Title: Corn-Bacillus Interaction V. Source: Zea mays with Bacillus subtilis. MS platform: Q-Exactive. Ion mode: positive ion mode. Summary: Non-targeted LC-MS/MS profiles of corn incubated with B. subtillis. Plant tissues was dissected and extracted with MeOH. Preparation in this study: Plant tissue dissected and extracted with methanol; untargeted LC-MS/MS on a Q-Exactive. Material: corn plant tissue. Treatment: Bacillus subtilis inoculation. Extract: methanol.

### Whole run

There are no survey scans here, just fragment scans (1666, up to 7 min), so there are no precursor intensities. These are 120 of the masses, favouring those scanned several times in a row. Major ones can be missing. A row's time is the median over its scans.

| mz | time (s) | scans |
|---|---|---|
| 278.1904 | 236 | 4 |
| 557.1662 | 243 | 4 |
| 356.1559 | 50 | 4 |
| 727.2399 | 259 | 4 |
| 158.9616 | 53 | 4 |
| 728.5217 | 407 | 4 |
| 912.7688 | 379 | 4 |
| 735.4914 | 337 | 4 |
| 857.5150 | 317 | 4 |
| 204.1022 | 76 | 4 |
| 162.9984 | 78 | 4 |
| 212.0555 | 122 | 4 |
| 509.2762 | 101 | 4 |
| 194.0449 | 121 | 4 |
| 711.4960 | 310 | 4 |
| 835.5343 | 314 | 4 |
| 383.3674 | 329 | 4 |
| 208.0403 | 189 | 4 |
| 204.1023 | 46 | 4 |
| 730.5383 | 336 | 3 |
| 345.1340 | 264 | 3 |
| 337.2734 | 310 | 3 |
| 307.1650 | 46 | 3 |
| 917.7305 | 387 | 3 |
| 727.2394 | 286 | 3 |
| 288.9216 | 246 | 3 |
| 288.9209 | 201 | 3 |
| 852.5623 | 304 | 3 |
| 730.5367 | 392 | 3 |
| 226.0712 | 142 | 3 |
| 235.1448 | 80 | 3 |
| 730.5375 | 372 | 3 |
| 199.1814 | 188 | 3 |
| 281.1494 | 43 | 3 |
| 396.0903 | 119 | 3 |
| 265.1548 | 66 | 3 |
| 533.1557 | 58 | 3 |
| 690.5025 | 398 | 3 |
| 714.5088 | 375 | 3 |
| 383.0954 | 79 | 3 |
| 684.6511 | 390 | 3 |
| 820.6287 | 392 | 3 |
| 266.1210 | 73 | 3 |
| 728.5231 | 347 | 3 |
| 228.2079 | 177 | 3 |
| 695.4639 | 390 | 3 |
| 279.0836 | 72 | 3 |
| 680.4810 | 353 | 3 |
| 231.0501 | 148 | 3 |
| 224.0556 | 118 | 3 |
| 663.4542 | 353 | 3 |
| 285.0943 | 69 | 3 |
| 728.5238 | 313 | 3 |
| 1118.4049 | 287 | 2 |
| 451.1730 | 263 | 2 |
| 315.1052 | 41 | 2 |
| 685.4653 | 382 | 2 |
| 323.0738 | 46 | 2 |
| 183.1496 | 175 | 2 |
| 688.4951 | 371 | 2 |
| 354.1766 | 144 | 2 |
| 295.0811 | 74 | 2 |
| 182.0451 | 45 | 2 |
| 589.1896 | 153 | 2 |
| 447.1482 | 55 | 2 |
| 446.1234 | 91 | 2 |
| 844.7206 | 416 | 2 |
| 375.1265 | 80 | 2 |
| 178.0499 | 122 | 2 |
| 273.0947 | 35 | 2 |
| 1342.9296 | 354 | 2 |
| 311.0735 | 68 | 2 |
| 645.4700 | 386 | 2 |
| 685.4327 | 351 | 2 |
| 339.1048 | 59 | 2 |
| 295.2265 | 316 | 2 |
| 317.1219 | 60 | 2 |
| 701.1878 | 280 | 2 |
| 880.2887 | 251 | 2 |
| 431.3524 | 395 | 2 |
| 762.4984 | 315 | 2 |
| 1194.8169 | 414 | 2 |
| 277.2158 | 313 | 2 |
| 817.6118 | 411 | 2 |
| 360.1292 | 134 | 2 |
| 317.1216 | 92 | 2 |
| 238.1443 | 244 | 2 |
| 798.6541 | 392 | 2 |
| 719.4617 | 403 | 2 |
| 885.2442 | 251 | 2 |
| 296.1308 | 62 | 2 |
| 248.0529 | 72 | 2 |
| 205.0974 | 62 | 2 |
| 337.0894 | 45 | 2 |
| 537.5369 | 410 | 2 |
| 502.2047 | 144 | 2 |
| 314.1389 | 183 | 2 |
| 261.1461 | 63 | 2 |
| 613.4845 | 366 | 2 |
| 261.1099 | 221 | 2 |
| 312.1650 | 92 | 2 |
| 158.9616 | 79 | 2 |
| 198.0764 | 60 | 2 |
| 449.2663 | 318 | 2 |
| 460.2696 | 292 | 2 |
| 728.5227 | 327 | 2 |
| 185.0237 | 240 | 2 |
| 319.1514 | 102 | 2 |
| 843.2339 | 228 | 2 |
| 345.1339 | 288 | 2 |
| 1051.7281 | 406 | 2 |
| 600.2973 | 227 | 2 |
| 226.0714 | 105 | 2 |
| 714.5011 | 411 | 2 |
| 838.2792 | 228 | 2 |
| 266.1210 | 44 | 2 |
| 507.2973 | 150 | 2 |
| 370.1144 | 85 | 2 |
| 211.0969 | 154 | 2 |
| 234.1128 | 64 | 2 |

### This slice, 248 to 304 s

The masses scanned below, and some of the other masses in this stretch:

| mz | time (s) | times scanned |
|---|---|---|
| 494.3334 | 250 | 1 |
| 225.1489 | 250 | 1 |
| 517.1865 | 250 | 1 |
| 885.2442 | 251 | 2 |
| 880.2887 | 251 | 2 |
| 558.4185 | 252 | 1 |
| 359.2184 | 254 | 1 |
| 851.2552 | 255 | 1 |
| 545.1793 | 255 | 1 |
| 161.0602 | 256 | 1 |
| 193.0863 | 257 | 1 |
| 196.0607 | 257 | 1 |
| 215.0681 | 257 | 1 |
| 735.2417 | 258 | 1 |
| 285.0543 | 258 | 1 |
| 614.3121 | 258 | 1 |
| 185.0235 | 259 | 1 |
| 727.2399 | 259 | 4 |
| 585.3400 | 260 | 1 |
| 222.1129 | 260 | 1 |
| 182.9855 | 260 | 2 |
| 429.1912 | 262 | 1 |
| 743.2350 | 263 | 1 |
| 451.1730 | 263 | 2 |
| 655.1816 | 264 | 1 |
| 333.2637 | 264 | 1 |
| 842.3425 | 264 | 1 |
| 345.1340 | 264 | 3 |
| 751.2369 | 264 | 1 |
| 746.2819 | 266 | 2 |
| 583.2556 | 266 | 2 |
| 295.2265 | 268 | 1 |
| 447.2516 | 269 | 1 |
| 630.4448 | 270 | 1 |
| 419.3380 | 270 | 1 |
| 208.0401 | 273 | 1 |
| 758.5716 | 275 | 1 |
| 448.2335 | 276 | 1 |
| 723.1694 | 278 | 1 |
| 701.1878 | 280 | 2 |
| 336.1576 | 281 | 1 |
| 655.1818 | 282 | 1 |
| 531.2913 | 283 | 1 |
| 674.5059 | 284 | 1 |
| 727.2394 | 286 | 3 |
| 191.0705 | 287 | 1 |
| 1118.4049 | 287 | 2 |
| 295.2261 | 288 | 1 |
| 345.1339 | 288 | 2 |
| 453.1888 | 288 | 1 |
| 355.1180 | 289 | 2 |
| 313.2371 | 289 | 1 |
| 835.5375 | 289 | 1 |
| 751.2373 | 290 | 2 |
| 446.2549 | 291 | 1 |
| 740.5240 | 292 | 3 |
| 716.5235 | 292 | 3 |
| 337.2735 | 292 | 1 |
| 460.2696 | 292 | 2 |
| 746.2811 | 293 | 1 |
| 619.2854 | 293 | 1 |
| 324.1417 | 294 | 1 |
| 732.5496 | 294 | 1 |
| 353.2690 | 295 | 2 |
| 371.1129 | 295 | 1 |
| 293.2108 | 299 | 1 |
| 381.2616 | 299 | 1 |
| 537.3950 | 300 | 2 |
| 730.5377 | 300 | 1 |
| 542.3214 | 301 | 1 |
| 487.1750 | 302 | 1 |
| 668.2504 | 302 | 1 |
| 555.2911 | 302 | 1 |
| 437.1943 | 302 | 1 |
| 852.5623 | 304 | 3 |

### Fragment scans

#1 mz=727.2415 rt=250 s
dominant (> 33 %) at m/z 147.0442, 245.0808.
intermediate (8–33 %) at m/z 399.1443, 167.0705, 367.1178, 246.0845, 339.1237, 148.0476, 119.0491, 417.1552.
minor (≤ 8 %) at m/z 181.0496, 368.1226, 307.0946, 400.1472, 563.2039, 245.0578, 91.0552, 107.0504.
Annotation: Likely formula C40H38O13 ([M+H]+, ion C40H39O13+).
Peaks: 91.0552 = C7H7+ | 119.0491 = C8H7O+ | 147.0442 = C9H7O2+ | 167.0705 = C9H11O3+ | 181.0496 = C9H9O4+ | 245.0808 = C14H13O4+ | 339.1237 = C20H19O5+ | 367.1178 = C21H19O6+ | 399.1443 = C22H23O7+ | 417.1552 = C22H25O8+
Structure candidates for C40H38O13 [M+H]+, most likely first: COc1cc(C2OC(c3cc(OC)c(O)c(OC)c3)C(COC(=O)C=Cc3ccc(O)cc3)C2COC(=O)C=Cc2ccc(O)cc2)cc(C=O)c1O (0.10) | not listed (0.90)

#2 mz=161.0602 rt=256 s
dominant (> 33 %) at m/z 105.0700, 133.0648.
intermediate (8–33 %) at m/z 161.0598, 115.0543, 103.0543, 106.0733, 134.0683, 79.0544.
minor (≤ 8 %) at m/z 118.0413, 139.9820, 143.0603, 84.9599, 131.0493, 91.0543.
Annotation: Composition C10H9O2+; not identified further.
Peaks: 79.0544 = C6H7+ loss of C4H2O2 | 103.0543 = C8H7+ loss of C2H2O2 | 105.0700 = C8H9+ loss of C2O2 | 115.0543 = C9H7+ loss of CH2O2 | 133.0648 = C9H9O+ loss of CO | 161.0598 = C10H9O2+ precursor

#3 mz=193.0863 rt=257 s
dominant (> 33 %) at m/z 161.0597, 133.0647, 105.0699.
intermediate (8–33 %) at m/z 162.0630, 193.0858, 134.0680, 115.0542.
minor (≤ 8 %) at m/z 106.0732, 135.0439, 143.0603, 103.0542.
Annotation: Composition C11H13O3+; not identified further. Class: Phenols.
Peaks: 105.0699 = C8H9+ loss of C3H4O3 | 115.0542 = C9H7+ loss of C2H6O3 | 133.0647 = C9H9O+ loss of C2H4O2 | 135.0439 = C8H7O2+ loss of C3H6O | 161.0597 = C10H9O2+ loss of CH4O | 193.0858 = C11H13O3+ precursor

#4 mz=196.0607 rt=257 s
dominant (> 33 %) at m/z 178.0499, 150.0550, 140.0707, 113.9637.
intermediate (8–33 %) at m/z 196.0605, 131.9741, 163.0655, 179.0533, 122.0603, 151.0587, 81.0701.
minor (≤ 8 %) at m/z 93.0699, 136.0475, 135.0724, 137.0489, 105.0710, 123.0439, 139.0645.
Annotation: Likely formula C9H9NO4 ([M+H]+, ion C9H10NO4+).
Peaks: 81.0701 = C6H9+ | 93.0699 = C7H9+ | 122.0603 = C7H8NO+ loss of C2H2O3 | 123.0439 = C7H7O2+ loss of C2H3NO2 | 140.0707 = C7H10NO2+ loss of C2O2 | 150.0550 = C8H8NO2+ loss of CH2O2 | 178.0499 = C9H8NO3+ loss of H2O | 196.0605 = C9H10NO4+ precursor
Structure candidates for C9H9NO4 [M+H]+, most likely first: 2-Hydroxy-7-methoxy-2H-1,4-benzoxazin-3(4H)-one, COc1ccc2c(c1)OC(O)C(=O)N2 (0.42) | not listed (0.58)

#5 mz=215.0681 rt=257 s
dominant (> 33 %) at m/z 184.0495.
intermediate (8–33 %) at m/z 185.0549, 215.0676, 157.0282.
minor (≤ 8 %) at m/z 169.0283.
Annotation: Composition C11H12NaO3+; not identified further. Another ion of the same compound would help confirm this.
Peaks: 184.0495 = C10H9NaO2+• | 215.0676 = C11H12NaO3+ precursor

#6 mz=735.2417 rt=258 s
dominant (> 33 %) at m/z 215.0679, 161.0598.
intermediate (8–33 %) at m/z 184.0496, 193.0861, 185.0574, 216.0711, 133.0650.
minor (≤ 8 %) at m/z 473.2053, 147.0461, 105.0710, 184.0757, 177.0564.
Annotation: Ion formula probably C40H40NaO12+.
Peaks: 133.0650 = C9H9O+ | 161.0598 = C10H9O2+ | 184.0496 = C10H9NaO2+• | 185.0574 = C10H10NaO2+ | 193.0861 = C11H13O3+ | 215.0679 = C11H12NaO3+

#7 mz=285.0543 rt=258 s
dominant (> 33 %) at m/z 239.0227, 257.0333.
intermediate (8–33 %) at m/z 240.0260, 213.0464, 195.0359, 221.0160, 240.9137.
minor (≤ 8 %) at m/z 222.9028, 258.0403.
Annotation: Reads as metal adduct ion.

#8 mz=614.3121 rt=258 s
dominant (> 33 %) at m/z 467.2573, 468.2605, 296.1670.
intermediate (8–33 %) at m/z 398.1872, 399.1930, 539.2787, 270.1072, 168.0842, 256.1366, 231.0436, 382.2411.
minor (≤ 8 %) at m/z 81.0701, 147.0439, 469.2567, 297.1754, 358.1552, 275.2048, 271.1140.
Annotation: Likely formula C29H47N3O9S ([M+H]+, ion C29H48N3O9S+). Another ion of the same compound would help confirm this.
Peaks: 81.0701 = C6H9+ | 147.0439 = C9H7O2+ | 168.0842 = C9H14NS+ | 256.1366 = C13H22NO2S+ | 275.2048 = C15H31O2S+ | 296.1670 = C16H26NO2S+ | 382.2411 = C21H36NO3S+ | 398.1872 = C19H30N2O5S+• | 467.2573 = C24H39N2O5S+ | 539.2787 = C27H43N2O7S+ loss of C2H5NO2

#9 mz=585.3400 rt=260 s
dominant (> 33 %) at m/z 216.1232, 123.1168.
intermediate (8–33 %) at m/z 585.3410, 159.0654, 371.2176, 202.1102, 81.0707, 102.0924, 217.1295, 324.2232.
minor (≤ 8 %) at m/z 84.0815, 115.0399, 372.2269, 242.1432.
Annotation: Ion formula probably C29H49N2O10+.
Peaks: 81.0707 = C6H9+ | 84.0815 = C5H10N+ | 115.0399 = C5H7O3+ | 123.1168 = C9H15+ | 159.0654 = C7H11O4+ | 202.1102 = C12H14N2O+• | 216.1232 = C10H18NO4+ | 371.2176 = C18H31N2O6+ | 585.3410 = C29H49N2O10+ precursor

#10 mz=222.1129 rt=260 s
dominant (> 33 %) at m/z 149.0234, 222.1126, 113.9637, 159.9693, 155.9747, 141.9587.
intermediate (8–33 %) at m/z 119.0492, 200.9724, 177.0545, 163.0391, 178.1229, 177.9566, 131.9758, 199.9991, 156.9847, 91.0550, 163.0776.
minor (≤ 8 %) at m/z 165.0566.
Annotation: Composition C12H16NO3+; not identified further. This scan alone may not settle the call.

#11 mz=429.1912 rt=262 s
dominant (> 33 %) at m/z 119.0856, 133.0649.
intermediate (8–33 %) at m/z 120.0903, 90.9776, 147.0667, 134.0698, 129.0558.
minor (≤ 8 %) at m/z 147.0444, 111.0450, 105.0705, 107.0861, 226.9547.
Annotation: Ion formula probably C24H29O7+.
Peaks: 105.0705 = C8H9+ | 111.0450 = C6H7O2+ | 119.0856 = C9H11+ | 133.0649 = C9H9O+ | 147.0444 = C9H7O2+

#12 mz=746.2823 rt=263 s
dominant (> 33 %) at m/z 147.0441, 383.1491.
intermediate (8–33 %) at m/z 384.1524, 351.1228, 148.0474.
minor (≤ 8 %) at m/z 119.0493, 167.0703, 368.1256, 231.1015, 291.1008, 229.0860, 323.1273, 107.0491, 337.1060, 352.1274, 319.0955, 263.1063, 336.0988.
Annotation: Likely formula C40H40O13 ([M+NH4]+, ion C40H44NO13+).
Peaks: 119.0493 = C8H7O+ | 147.0441 = C9H7O2+ | 167.0703 = C9H11O3+ | 229.0860 = C14H13O3+ | 231.1015 = C14H15O3+ | 291.1008 = C19H15O3+ | 323.1273 = C20H19O4+ | 351.1228 = C21H19O5+ | 383.1491 = C22H23O6+

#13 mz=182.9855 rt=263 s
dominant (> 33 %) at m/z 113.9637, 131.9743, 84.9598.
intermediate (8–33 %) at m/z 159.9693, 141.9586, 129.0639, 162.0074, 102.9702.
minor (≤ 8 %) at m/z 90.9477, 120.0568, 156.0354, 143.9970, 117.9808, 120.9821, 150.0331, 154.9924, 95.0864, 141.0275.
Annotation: Reads as inorganic or metal-containing ion.

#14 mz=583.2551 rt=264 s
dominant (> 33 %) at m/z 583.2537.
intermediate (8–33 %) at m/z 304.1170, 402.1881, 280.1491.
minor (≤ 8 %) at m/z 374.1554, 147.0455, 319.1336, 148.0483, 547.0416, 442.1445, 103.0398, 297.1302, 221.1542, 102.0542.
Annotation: Ion formula probably C30H40NaO10+. This scan alone may not settle the call.

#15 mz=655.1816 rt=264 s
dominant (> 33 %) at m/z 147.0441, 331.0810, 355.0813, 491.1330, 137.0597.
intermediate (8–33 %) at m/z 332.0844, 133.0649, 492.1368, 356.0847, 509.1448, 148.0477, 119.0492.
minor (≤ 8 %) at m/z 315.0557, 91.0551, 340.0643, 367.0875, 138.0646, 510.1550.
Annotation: Likely formula C36H30O12 ([M+H]+, ion C36H31O12+).
Peaks: 91.0551 = C7H7+ | 119.0492 = C8H7O+ | 133.0649 = C9H9O+ | 137.0597 = C8H9O2+ | 147.0441 = C9H7O2+ | 315.0557 = C9H15O12+ | 331.0810 = C17H15O7+ | 355.0813 = C19H15O7+ | 491.1330 = C27H23O9+ | 509.1448 = C27H25O10+

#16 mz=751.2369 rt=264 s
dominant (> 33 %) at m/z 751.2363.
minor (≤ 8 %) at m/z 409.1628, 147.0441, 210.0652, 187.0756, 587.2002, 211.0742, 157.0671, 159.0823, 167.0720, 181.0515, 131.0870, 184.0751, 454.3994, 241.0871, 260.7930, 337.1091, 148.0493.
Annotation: Comes out with scan 12, and the two masses fit one molecule, C40H40O13, as [M+NH4]+ there and [M+Na]+ here. So this ion is probably C40H40NaO13+.
Peaks: 147.0441 = C9H7O2+ | 187.0756 = C12H11O2+ | 210.0652 = C12H11NaO2+• | 241.0871 = C15H13O3+ | 337.1091 = C11H22NaO10+ | 751.2363 = C40H40NaO13+ precursor

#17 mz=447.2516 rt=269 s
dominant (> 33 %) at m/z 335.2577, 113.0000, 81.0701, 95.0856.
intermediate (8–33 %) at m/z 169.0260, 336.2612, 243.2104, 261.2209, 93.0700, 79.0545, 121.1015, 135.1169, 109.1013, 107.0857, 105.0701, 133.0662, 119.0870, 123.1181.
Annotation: Likely formula C22H39O7P ([M+H]+, ion C22H40O7P+). Class: Glycerophospholipids.
Peaks: 79.0545 = C6H7+ | 81.0701 = C6H9+ | 93.0700 = C7H9+ | 95.0856 = C7H11+ | 105.0701 = C8H9+ | 107.0857 = C8H11+ | 109.1013 = C8H13+ | 113.0000 = CH6O4P+ | 121.1015 = C9H13+ | 135.1169 = C10H15+ | 169.0260 = C4H10O5P+ | 243.2104 = C18H27+ | 261.2209 = C18H29O+ | 335.2577 = C21H35O3+
Structure candidates for C22H39O7P [M+H]+, most likely first: CCC=CCC=CCC=CCCCCCCCC(=O)OCC(O)COP(=O)(O)OC (in silico) (0.11) | CCC=CCC=CCC=CCCCCCCCC(=O)OC(CO)COP(=O)(O)OC (in silico) (0.04) | not listed (0.85)

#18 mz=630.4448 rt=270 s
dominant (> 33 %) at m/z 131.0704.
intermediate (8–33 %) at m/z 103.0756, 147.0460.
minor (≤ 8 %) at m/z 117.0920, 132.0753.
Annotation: Likely formula C30H60O12 ([M+NH4]+, ion C30H64NO12+).
Peaks: 103.0756 = C5H11O2+ | 117.0920 = C6H13O2+ | 131.0704 = C6H11O3+
Structure candidates for C30H60O12 [M+NH4]+, most likely first: CC(O)COC(C)COC(C)COC(C)COC(C)COC(C)COC(C)COC(C)COC(C)COC(C)C(=O)O (in silico) (0.09) | CC(O)COC(C)COC(C)COC(C)COC(C)COC(C)COC(C)COC(C)COC(C)COCCC(=O)O (0.06) | not listed (0.85)

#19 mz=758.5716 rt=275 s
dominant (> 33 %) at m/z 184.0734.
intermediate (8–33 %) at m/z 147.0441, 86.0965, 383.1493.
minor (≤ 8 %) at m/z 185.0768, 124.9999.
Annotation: Lipid: PC 34:2 (C42H80NO8P, [M+H]+). Sum composition; the individual chains are not resolved.
Peaks: 86.0965 = C5H12N+ | 124.9999 = C2H6O4P+ | 147.0441 = C9H7O2+ | 184.0734 = C5H15NO4P+

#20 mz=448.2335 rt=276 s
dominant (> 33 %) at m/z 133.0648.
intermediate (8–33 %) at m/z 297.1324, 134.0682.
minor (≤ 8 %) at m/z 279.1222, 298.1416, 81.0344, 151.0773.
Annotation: Likely formula C24H30O7 ([M+NH4]+, ion C24H34NO7+). Class: Benzene and substituted derivatives.
Peaks: 81.0344 = C5H5O+ | 133.0648 = C9H9O+ | 279.1222 = C15H19O5+ | 297.1324 = C15H21O6+

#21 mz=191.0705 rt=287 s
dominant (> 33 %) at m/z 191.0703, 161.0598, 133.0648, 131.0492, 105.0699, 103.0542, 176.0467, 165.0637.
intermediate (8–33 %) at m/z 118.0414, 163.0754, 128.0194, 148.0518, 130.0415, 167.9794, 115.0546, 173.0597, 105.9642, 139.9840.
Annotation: Composition C11H11O3+; not identified further.
Peaks: 103.0542 = C8H7+ loss of C3H4O3 | 105.0699 = C8H9+ loss of C3H2O3 | 115.0546 = C9H7+ loss of C2H4O3 | 118.0414 = C8H6O+• | 130.0415 = C9H6O+• | 131.0492 = C9H7O+ loss of C2H4O2 | 133.0648 = C9H9O+ loss of C2H2O2 | 148.0518 = C9H8O2+• | 161.0598 = C10H9O2+ loss of CH2O | 163.0754 = C10H11O2+ loss of CO | 173.0597 = C11H9O2+ loss of H2O | 176.0467 = C10H8O3+• | 191.0703 = C11H11O3+ precursor

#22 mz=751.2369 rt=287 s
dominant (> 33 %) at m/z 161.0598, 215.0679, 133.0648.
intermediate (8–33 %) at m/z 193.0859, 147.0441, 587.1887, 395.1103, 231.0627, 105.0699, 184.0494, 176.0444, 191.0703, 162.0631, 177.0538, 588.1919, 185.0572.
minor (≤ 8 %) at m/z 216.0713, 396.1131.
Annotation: Likely formula C40H40O13 ([M+Na]+, ion C40H40NaO13+).
Peaks: 105.0699 = C8H9+ | 133.0648 = C9H9O+ | 147.0441 = C9H7O2+ | 161.0598 = C10H9O2+ | 176.0444 = C8H9NaO3+• | 177.0538 = C10H9O3+ | 184.0494 = C10H9NaO2+• | 185.0572 = C10H10NaO2+ | 191.0703 = C11H11O3+ | 193.0859 = C11H13O3+ | 215.0679 = C11H12NaO3+ | 231.0627 = C11H12NaO4+ | 395.1103 = C20H20NaO7+

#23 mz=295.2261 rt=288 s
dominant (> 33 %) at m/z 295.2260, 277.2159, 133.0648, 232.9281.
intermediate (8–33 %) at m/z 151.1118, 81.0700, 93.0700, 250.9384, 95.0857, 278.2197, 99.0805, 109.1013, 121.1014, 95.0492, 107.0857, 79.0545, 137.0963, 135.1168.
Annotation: Likely formula C18H30O3 ([M+H]+, ion C18H31O3+).
Peaks: 79.0545 = C6H7+ | 81.0700 = C6H9+ | 93.0700 = C7H9+ | 95.0492 = C6H7O+ | 95.0857 = C7H11+ | 99.0805 = C6H11O+ | 107.0857 = C8H11+ | 109.1013 = C8H13+ | 121.1014 = C9H13+ | 133.0648 = C9H9O+ | 135.1168 = C10H15+ | 137.0963 = C9H13O+ | 151.1118 = C10H15O+ | 277.2159 = C18H29O2+ loss of H2O | 295.2260 = C18H31O3+ precursor

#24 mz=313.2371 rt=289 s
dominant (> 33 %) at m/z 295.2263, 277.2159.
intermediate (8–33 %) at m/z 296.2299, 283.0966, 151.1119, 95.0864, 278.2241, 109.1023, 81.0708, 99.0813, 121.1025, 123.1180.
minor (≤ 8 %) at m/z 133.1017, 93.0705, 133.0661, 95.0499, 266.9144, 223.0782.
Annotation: Composition C18H33O4+; not identified further. Another ion of the same compound would help confirm this.
Peaks: 81.0708 = C6H9+ | 93.0705 = C7H9+ | 95.0499 = C6H7O+ | 95.0864 = C7H11+ | 99.0813 = C6H11O+ | 133.1017 = C10H13+ | 151.1119 = C10H15O+ | 277.2159 = C18H29O2+ loss of 2 H2O | 278.2241 = C18H30O2+• | 295.2263 = C18H31O3+ loss of H2O

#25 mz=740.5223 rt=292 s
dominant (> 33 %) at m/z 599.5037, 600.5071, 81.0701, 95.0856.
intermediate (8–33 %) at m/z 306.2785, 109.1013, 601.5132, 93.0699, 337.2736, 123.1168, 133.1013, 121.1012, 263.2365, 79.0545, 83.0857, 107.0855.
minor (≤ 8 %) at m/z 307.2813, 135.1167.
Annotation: Level 3: PE 36:4 | C41H74NO8P | [M+H]+.
Peaks: 79.0545 = C6H7+ | 81.0701 = C6H9+ | 83.0857 = C6H11+ | 93.0699 = C7H9+ | 95.0856 = C7H11+ | 107.0855 = C8H11+ | 109.1013 = C8H13+ | 121.1012 = C9H13+ | 123.1168 = C9H15+ | 133.1013 = C10H13+ | 135.1167 = C10H15+ | 263.2365 = C18H31O+ | 306.2785 = C20H36NO+ | 337.2736 = C21H37O3+ | 599.5037 = C39H67O4+

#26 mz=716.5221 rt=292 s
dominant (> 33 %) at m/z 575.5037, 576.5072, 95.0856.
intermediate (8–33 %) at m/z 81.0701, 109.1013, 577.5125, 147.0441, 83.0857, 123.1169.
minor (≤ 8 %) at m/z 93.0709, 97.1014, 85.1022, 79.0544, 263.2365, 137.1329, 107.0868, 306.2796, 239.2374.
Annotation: Level 3: PE 34:2 | C39H74NO8P | [M+H]+.
Peaks: 79.0544 = C6H7+ | 81.0701 = C6H9+ | 83.0857 = C6H11+ | 85.1022 = C6H13+ | 95.0856 = C7H11+ | 97.1014 = C7H13+ | 109.1013 = C8H13+ | 123.1169 = C9H15+ | 137.1329 = C10H17+ | 147.0441 = C9H7O2+ | 239.2374 = C16H31O+ | 263.2365 = C18H31O+ | 306.2796 = C20H36NO+ | 575.5037 = C37H67O4+

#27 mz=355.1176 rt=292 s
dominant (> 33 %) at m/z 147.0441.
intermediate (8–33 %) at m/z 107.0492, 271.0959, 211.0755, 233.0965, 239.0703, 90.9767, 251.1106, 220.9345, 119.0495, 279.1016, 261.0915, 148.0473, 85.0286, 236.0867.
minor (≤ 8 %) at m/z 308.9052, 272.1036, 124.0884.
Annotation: Composition C20H19O6+; not identified further.
Peaks: 85.0286 = C4H5O2+ | 107.0492 = C7H7O+ | 119.0495 = C8H7O+ | 147.0441 = C9H7O2+ | 211.0755 = C14H11O2+ | 233.0965 = C17H13O+ | 239.0703 = C15H11O3+ | 261.0915 = C18H13O2+ loss of C2H6O4 | 271.0959 = C16H15O4+ loss of C4H4O2 | 279.1016 = C18H15O3+ loss of C2H4O3

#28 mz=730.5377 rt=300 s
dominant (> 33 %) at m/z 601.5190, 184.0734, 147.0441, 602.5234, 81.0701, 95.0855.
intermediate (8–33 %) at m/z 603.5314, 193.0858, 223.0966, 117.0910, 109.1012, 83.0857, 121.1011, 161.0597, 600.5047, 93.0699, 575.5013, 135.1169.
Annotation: Composition C40H77NO8P+; not identified further. Class: Glycerophospholipids.
Peaks: 81.0701 = C6H9+ | 83.0857 = C6H11+ | 93.0699 = C7H9+ | 95.0855 = C7H11+ | 109.1012 = C8H13+ | 117.0910 = C6H13O2+ | 121.1011 = C9H13+ | 135.1169 = C10H15+ | 147.0441 = C9H7O2+ | 161.0597 = C10H9O2+ | 184.0734 = C5H15NO4P+ | 193.0858 = C11H13O3+ | 223.0966 = C12H15O4+ | 575.5013 = C37H67O4+ | 601.5190 = C39H69O4+

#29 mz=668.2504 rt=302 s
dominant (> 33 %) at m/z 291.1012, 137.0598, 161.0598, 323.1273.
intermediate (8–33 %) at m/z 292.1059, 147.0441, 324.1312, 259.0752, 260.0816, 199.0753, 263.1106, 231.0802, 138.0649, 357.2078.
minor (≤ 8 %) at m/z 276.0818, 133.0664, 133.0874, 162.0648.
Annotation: Likely formula C38H34O10 ([M+NH4]+, ion C38H38NO10+). Class: 2-arylbenzofuran flavonoids.
Peaks: 137.0598 = C8H9O2+ | 147.0441 = C9H7O2+ | 161.0598 = C10H9O2+ | 199.0753 = C13H11O2+ | 231.0802 = C17H11O+ | 259.0752 = C18H11O2+ | 291.1012 = C19H15O3+ | 323.1273 = C20H19O4+ | 357.2078 = C22H29O4+
Structure candidates for C38H34O10 [M+NH4]+, most likely first: COc1cc(C2Oc3c(OC)cc(C=CCOC(=O)C=Cc4ccc(O)cc4)cc3C2COC(=O)C=Cc2ccc(O)cc2)ccc1O (in silico) (0.16) | COc1cc(C2Oc3c(ccc(C=CCOC(=O)C=Cc4ccc(O)cc4)c3OC)C2COC(=O)C=Cc2ccc(O)cc2)ccc1O (in silico) (0.03) | not listed (0.81)

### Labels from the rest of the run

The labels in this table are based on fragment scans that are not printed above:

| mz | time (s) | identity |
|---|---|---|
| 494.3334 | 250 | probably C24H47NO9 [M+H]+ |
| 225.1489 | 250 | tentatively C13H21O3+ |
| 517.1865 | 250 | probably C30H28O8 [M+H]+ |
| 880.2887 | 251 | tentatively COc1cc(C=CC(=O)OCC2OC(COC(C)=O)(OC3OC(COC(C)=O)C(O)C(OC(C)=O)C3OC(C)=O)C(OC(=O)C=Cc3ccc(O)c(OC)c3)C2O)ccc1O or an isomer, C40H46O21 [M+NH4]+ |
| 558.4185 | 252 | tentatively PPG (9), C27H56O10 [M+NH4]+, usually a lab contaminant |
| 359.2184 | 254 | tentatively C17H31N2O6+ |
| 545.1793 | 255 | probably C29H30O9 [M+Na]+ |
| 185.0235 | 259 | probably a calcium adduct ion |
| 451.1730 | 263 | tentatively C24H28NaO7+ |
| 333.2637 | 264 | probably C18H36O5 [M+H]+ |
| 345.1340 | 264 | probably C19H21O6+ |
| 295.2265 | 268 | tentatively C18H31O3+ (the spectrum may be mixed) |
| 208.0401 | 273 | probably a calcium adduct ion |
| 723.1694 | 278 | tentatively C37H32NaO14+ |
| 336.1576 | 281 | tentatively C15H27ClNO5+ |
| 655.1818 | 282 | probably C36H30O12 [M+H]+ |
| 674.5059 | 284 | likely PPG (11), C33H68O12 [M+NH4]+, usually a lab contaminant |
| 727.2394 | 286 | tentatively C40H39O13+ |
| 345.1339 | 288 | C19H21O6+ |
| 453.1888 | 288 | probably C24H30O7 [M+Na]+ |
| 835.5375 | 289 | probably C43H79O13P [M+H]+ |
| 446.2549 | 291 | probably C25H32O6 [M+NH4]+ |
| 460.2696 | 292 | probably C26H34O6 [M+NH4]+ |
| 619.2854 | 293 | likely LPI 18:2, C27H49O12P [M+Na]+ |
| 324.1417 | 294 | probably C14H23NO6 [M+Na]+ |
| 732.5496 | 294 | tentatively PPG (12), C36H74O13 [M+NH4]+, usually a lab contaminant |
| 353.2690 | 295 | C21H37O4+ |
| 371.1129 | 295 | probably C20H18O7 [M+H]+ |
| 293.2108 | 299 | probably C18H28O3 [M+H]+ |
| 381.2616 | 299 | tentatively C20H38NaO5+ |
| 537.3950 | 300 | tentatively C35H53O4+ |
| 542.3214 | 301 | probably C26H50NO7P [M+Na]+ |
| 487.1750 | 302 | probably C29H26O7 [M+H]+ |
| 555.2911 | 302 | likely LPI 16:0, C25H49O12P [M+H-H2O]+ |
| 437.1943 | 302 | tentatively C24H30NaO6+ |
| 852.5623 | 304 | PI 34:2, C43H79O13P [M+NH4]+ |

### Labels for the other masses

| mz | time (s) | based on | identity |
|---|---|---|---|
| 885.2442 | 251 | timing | probably [M+Na]+ of the molecule that gives 880.2887 (C40H46O21) |
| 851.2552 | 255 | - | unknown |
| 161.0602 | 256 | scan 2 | C10H9O2+ |
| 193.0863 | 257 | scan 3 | C11H13O3+ |
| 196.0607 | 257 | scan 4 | probably C9H9NO4 [M+H]+ |
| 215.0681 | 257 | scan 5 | probably C11H12NaO3+ |
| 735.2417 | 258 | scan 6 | tentatively C40H40NaO12+ |
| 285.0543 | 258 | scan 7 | probably a metal adduct ion |
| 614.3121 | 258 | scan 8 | probably C29H47N3O9S [M+H]+ |
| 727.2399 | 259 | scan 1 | probably C40H38O13 [M+H]+ |
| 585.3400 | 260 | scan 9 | tentatively C29H49N2O10+ |
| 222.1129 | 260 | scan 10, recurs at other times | probably C12H16NO3+ (perhaps background, or a peak's tail) |
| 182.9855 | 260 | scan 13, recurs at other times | probably an inorganic or metal-containing ion (perhaps background, or a peak's tail) |
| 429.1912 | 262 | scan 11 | tentatively C24H29O7+ |
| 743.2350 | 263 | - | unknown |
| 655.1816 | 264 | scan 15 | probably C36H30O12 [M+H]+ |
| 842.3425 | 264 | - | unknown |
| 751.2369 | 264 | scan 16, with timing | probably [M+Na]+ of the molecule that gives 746.2819 (C40H40O13) |
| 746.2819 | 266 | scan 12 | probably C40H40O13 [M+NH4]+ |
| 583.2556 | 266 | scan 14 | tentatively C30H40NaO10+ |
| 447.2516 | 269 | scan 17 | probably C22H39O7P [M+H]+ |
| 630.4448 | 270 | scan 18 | probably C30H60O12 [M+NH4]+ |
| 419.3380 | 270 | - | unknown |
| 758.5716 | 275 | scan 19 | PC 34:2, C42H80NO8P [M+H]+ |
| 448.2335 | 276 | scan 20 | probably C24H30O7 [M+NH4]+ |
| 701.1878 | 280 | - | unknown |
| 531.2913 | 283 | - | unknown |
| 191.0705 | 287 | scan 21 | C11H11O3+ |
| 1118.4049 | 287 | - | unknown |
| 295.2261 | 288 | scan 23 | probably C18H30O3 [M+H]+ |
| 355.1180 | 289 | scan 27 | C20H19O6+ |
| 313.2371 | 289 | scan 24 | probably C18H33O4+ |
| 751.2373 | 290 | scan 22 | probably C40H40O13 [M+Na]+ |
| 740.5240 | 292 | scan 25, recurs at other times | PE 36:4, C41H74NO8P [M+H]+ (perhaps background, or a peak's tail) |
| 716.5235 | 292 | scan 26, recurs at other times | PE 34:2, C39H74NO8P [M+H]+ (perhaps background, or a peak's tail) |
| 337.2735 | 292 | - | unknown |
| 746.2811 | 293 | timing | probably [M+NH4]+ of the molecule that gives 751.2373 (C40H40O13) |
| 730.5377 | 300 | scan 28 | C40H77NO8P+ |
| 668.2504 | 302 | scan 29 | probably C38H34O10 [M+NH4]+ |

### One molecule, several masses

- At 251 s, 2 masses probably come from one molecule, tentatively COc1cc(C=CC(=O)OCC2OC(COC(C)=O)(OC3OC(COC(C)=O)C(O)C(OC(C)=O)C3OC(C)=O)C(OC(=O)C=Cc3ccc(O)c(OC)c3)C2O)ccc1O or an isomer (C40H46O21): 880.2887 [M+NH4]+ and 885.2442 [M+Na]+.
- At 266 s, 2 masses probably come from one molecule, C40H40O13: 746.2819 [M+NH4]+ and 751.2369 [M+Na]+.
- At 290 s, 2 masses probably come from one molecule, C40H40O13: 751.2373 [M+Na]+ and 746.2811 [M+NH4]+.